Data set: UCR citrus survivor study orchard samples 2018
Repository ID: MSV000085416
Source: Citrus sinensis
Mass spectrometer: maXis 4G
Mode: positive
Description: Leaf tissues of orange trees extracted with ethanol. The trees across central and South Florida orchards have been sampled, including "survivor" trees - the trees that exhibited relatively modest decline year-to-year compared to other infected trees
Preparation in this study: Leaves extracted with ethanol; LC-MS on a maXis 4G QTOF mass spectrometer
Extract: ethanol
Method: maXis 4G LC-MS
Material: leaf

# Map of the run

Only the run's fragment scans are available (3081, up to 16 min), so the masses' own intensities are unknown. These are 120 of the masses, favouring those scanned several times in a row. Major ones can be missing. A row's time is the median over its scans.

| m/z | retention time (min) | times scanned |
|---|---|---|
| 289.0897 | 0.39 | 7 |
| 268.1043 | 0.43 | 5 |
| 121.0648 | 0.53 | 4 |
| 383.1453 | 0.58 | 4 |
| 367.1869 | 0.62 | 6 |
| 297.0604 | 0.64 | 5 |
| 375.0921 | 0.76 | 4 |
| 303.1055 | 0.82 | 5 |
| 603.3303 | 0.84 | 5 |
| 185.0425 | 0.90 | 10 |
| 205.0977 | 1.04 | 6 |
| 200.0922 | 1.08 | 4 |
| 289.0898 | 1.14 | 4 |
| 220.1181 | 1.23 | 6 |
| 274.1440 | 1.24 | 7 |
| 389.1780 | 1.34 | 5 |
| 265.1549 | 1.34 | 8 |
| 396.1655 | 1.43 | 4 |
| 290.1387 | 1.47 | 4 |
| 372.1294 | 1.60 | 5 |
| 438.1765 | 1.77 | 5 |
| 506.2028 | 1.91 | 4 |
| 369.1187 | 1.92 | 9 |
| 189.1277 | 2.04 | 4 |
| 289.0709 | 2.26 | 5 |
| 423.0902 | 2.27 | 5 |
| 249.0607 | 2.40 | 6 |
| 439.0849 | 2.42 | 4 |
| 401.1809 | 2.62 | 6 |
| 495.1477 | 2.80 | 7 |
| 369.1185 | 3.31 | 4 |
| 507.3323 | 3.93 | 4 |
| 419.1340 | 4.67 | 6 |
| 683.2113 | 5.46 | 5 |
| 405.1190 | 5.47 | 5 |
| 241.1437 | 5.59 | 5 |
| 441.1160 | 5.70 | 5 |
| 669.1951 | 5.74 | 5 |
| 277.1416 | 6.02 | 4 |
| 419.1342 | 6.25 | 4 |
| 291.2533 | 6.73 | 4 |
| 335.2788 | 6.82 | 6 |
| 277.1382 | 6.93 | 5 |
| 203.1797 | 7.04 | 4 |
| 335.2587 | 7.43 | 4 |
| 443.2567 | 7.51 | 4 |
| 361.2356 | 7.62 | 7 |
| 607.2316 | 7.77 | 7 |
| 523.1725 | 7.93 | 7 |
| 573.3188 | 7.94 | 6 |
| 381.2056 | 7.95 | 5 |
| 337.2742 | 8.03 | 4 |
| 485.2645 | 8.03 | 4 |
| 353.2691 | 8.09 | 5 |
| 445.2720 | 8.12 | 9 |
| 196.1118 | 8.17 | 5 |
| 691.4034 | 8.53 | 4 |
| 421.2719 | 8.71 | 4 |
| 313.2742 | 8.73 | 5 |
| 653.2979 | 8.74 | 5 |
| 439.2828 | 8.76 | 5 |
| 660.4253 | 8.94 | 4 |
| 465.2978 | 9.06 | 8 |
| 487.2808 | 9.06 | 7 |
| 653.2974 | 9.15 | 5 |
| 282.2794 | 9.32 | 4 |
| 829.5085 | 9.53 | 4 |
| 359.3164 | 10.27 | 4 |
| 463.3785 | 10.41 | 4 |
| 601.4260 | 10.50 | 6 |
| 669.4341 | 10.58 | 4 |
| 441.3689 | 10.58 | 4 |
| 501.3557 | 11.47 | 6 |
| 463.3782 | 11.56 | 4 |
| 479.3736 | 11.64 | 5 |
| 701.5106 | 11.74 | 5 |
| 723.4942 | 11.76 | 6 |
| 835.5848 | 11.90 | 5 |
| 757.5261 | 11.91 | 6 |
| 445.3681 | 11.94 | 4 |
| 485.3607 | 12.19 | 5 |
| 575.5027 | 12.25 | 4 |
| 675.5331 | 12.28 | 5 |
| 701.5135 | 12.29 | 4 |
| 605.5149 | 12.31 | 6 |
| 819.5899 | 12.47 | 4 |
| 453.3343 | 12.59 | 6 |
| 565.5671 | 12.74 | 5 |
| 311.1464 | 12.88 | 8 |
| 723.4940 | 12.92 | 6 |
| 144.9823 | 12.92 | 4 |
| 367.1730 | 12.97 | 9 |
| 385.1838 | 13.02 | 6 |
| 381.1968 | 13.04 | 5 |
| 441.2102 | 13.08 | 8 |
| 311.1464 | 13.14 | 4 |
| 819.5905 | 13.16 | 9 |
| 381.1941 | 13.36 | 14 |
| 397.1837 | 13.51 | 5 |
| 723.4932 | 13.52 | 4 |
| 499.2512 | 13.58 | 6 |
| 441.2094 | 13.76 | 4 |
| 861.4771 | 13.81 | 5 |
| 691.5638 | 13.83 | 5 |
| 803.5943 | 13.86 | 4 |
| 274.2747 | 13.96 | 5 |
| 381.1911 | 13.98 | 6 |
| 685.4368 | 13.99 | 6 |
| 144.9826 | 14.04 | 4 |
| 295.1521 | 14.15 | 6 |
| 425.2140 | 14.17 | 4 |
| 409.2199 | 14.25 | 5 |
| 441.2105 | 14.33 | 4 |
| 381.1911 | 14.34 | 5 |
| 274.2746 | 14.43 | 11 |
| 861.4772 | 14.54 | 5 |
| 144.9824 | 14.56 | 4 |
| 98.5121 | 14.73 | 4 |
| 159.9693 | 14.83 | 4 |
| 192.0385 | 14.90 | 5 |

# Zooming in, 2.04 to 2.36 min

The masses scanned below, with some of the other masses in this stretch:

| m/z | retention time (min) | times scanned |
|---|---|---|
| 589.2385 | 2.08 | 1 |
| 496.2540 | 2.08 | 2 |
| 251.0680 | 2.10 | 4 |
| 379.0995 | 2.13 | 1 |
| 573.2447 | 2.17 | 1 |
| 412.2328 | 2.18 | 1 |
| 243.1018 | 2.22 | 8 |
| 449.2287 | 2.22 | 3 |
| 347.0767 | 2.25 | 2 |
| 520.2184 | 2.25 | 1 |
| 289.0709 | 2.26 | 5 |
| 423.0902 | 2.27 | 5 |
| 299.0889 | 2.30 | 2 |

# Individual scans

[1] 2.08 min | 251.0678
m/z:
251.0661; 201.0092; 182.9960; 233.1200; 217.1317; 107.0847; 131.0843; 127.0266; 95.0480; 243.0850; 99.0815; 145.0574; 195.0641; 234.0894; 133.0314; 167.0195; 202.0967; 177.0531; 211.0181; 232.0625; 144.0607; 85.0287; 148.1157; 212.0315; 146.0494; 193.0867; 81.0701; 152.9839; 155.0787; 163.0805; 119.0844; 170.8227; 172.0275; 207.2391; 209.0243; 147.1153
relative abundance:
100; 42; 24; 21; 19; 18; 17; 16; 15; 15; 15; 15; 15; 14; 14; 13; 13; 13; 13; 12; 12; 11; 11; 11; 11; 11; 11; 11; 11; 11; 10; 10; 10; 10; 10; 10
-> Fragments with one fitting formula: 85.0287 C4H5O2+, 81.0701 C6H9+.

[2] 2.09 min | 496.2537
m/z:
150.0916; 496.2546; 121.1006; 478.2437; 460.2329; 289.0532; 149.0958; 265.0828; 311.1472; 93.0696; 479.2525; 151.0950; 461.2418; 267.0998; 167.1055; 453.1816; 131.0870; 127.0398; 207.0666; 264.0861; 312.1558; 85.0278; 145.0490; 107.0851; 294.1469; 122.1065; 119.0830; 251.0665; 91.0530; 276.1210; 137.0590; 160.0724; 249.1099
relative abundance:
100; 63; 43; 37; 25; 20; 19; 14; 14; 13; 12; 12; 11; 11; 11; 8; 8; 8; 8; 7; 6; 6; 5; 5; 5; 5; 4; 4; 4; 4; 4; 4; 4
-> Precursor loses H2O to 478.2437, 2 H2O to 460.2329. Fragments with one fitting formula: 150.0916 C9H12NO+, 149.0958 C10H13O+, 121.1006 C9H13+, 93.0696 C7H9+, 85.0278 C4H5O2+.

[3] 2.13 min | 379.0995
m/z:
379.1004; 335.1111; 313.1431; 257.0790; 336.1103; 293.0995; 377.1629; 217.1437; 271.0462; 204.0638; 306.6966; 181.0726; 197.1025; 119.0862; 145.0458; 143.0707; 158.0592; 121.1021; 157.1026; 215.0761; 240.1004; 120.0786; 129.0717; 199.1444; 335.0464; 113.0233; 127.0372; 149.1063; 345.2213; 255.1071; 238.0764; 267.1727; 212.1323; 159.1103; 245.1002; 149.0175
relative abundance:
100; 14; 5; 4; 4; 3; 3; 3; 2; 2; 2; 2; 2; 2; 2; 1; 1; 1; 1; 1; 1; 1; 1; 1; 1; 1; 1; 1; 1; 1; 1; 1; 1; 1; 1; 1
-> Precursor loses C3H2O3 to 293.0995. Tentative composition C16H20NaO9+.

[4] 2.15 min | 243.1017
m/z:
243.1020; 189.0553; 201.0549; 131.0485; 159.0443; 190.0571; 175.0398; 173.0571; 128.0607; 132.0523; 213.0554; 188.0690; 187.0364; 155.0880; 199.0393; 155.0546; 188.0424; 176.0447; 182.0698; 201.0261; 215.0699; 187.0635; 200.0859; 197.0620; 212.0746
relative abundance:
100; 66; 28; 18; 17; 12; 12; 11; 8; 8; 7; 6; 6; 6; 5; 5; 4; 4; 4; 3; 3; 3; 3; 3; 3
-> Precursor loses C3H6 to 201.0549, C5H8 to 175.0398. The ion is C15H15O3+. A better scan would help confirm this.
Chance of each structure: 0.06 Auraptenol, C=C(C)C(O)Cc1c(OC)ccc2ccc(=O)oc12 as [M+H-H2O]+; 0.04 Meranzin, COc1ccc2ccc(=O)oc2c1CC(O)C(C)(C)O as [M+H-2H2O]+; 0.90 other

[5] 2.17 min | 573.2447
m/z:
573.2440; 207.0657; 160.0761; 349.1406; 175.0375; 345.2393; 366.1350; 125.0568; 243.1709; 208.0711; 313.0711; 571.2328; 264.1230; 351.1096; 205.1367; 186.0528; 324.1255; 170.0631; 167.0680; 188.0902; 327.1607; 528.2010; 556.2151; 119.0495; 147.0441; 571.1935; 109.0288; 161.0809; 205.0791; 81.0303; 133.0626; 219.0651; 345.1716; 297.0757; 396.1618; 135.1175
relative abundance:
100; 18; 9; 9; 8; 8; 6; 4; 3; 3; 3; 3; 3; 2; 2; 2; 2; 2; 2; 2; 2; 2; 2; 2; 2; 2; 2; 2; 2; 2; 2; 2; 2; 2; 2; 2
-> Tentative composition C29H37N2O10+. A better scan would help confirm this.

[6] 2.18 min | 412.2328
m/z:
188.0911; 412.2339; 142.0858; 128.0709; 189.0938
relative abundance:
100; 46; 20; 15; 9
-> Tentative composition C21H34NO7+. A better scan would help confirm this.
Chance of each structure for C21H33NO7 [M+H]+: 0.10 C=C(CC(=O)OCCCCCCCC)C(=O)OC(C)C(=O)N1CCCC1C(=O)O; 0.03 C=C(CC(=O)OCCCCCCCC)C(=O)OC(C)C(=O)OC(=O)C1CCCN1; 0.87 other

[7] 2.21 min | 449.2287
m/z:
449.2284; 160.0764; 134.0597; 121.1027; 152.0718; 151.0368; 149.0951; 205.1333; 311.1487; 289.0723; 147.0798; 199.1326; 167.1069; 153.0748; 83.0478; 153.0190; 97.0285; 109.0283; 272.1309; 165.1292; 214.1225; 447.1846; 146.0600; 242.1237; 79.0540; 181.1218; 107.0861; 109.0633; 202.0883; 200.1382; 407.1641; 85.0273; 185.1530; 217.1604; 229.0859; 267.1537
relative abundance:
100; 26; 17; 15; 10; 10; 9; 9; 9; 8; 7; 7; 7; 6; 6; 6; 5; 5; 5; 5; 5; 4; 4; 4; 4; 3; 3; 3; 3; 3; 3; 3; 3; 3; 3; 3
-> Fragments with one fitting formula: 167.1069 C10H15O2+, 109.0283 C6H5O2+, 97.0285 C5H5O2+, 79.0540 C6H7+.

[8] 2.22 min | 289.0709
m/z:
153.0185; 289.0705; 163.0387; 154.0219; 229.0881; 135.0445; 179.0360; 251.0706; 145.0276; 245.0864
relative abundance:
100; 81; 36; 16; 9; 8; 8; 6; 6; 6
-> Tentatively Eriodictyol, O=C1CC(c2ccc(O)c(O)c2)Oc2cc(O)cc(O)c21 or a related isomer (C15H12O6, [M+H]+).
Chance of each structure for C15H12O6 [M+H]+: 0.25 Eriodictyol, O=C1CC(c2ccc(O)c(O)c2)Oc2cc(O)cc(O)c21; 0.15 Okanin, O=C(C=Cc1ccc(O)c(O)c1)c1ccc(O)c(O)c1O; 0.10 steppogenin, O=C1CC(c2ccc(O)cc2O)Oc2cc(O)cc(O)c21; 0.50 other

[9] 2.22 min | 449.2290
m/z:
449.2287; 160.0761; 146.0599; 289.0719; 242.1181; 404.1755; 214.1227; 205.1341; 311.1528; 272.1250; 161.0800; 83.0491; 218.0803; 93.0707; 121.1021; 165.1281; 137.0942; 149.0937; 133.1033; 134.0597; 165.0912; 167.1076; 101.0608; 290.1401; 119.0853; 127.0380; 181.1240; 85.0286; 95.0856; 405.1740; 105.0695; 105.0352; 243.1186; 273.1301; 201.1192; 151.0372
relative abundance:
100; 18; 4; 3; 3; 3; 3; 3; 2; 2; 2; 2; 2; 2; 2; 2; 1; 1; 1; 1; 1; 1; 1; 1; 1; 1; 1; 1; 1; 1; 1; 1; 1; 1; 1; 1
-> Fragments with one fitting formula: 165.0912 C10H13O2+, 119.0853 C9H11+, 95.0856 C7H11+, 85.0286 C4H5O2+, 83.0491 C5H7O+.

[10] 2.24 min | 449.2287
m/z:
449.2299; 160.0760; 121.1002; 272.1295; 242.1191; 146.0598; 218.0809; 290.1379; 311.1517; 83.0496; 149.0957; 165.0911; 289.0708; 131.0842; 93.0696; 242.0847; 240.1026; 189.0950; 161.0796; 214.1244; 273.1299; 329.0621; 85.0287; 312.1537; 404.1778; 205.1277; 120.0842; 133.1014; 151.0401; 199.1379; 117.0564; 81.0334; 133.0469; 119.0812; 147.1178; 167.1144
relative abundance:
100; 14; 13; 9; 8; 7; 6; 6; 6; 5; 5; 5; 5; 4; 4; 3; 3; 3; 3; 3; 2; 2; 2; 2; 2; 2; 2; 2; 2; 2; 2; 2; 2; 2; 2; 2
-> Fragments with one fitting formula: 165.0911 C10H13O2+, 149.0957 C10H13O+, 93.0696 C7H9+, 85.0287 C4H5O2+, 83.0496 C5H7O+.

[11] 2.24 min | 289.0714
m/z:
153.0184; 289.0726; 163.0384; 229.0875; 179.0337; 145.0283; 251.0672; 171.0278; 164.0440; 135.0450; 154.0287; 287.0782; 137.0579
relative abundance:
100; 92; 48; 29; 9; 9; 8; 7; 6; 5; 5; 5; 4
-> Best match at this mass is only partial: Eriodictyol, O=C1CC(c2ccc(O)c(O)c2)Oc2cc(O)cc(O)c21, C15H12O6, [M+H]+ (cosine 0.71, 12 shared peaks).

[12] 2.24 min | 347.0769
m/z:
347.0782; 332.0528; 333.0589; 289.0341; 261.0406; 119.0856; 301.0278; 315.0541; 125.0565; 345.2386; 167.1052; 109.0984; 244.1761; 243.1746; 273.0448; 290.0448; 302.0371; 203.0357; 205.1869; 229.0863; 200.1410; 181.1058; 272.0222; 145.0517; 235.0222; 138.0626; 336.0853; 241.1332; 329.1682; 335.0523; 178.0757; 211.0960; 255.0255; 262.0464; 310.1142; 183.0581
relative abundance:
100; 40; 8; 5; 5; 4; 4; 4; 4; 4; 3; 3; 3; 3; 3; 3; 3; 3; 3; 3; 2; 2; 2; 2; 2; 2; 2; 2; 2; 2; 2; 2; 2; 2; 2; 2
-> Fragments with one fitting formula: 119.0856 C9H11+. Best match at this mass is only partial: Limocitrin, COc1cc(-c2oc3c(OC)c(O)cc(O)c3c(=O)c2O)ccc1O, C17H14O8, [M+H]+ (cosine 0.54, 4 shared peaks).

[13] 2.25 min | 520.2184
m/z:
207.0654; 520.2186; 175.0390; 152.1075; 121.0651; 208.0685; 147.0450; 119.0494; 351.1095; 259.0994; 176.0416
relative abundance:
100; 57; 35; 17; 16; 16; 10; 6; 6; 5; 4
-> Likely formula C26H33NO10 ([M+H]+, ion C26H34NO10+).
Chance of each structure for C26H33NO10 [M+H]+: 0.21 CNCCc1ccc(OC2OC(COC(=O)C=Cc3cc(OC)c(O)c(OC)c3)C(O)C(O)C2O)cc1 (in silico); 0.79 other

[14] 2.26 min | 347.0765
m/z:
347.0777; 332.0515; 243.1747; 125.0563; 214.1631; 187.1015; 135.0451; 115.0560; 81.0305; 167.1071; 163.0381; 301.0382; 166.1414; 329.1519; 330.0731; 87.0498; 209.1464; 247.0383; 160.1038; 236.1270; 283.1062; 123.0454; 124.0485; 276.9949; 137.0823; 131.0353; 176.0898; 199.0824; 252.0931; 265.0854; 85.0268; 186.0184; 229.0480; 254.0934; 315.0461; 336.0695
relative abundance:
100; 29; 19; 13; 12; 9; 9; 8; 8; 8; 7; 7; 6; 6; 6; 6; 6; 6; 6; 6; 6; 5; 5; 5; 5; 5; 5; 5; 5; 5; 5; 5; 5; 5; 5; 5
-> Tentative composition C17H15O8+.

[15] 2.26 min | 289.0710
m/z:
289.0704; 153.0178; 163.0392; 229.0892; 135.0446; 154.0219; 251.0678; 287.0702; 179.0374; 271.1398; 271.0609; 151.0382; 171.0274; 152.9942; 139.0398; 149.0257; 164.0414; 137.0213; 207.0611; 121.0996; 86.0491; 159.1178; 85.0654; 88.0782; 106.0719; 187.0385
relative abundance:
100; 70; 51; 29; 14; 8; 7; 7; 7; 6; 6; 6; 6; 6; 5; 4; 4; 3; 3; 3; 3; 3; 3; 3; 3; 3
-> Likely formula C15H12O6 ([M+H]+, ion C15H13O6+).
Chance of each structure for C15H12O6 [M+H]+: 0.25 Eriodictyol, O=C1CC(c2ccc(O)c(O)c2)Oc2cc(O)cc(O)c21; 0.11 Okanin, O=C(C=Cc1ccc(O)c(O)c1)c1ccc(O)c(O)c1O; 0.08 2',3,4,4',6'-pentahydroxychalcone, O=C(C=Cc1ccc(O)c(O)c1)c1c(O)cc(O)cc1O; 0.06 steppogenin, O=C1CC(c2ccc(O)cc2O)Oc2cc(O)cc(O)c21; 0.04 Isookanin, O=C1CC(c2ccc(O)c(O)c2)Oc2c1ccc(O)c2O; 0.46 other

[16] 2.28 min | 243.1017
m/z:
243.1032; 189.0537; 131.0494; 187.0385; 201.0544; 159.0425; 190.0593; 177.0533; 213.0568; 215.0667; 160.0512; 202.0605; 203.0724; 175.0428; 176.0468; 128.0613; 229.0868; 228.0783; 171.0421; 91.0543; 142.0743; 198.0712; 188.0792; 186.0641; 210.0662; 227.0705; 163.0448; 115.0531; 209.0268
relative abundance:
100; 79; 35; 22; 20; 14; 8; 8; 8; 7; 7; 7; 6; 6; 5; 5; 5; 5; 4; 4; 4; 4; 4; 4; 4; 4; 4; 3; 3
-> Precursor loses C3H6 to 201.0544, C4H8 to 187.0385. Fragments with one fitting formula: 91.0543 C7H7+.

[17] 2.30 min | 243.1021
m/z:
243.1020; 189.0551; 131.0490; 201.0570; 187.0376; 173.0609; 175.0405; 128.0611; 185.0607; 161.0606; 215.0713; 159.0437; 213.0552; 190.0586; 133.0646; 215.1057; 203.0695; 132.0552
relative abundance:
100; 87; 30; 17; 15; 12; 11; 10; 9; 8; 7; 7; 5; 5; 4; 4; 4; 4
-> The ion is C15H15O3+. A better scan would help confirm this.
Chance of each structure: 0.18 Auraptenol, C=C(C)C(O)Cc1c(OC)ccc2ccc(=O)oc12 as [M+H-H2O]+; 0.05 Meranzin, COc1ccc2ccc(=O)oc2c1CC(O)C(C)(C)O as [M+H-2H2O]+; 0.77 other

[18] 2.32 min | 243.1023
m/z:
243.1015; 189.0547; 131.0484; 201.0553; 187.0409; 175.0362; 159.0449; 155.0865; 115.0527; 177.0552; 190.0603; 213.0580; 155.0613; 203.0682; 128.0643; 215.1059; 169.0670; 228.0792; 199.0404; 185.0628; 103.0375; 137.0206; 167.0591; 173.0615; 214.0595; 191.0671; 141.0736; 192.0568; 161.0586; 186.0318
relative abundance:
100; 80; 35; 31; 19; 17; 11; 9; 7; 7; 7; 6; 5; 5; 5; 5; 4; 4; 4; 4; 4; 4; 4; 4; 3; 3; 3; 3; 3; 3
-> Precursor loses C3H6 to 201.0553. The ion is C15H15O3+. A better scan would help confirm this.

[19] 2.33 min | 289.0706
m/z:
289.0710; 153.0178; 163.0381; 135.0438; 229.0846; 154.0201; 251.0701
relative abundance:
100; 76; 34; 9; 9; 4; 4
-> Neutral formula C15H12O6 ([M+H]+); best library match Eriodictyol, SMILES O=C1CC(c2ccc(O)c(O)c2)Oc2cc(O)cc(O)c21. Could also be 3-(3,4-Dihydroxyphenyl)-1-(2,4,6-trihydroxyphenyl)prop-2-en-1-one (O=C(C=Cc1ccc(O)c(O)c1)c1c(O)cc(O)cc1O).

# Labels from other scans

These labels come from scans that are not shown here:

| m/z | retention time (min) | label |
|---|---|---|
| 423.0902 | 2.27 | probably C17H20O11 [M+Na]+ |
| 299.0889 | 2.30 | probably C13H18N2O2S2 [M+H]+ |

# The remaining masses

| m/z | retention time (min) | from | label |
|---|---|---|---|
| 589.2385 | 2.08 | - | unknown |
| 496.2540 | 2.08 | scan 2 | unknown |
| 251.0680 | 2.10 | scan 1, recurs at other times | unknown (perhaps background, or a peak's tail) |
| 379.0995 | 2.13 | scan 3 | tentatively C16H20NaO9+ |
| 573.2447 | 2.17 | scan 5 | tentatively C29H37N2O10+ |
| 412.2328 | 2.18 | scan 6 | tentatively C21H34NO7+ |
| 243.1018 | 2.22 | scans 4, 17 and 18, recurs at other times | probably C15H15O3+ (perhaps background, or a peak's tail) |
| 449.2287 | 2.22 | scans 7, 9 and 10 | unknown |
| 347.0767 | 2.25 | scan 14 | tentatively C17H15O8+ |
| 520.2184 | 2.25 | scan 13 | probably C26H33NO10 [M+H]+ |
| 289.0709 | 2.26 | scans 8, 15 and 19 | putatively Eriodictyol or an isomer, C15H12O6 [M+H]+ |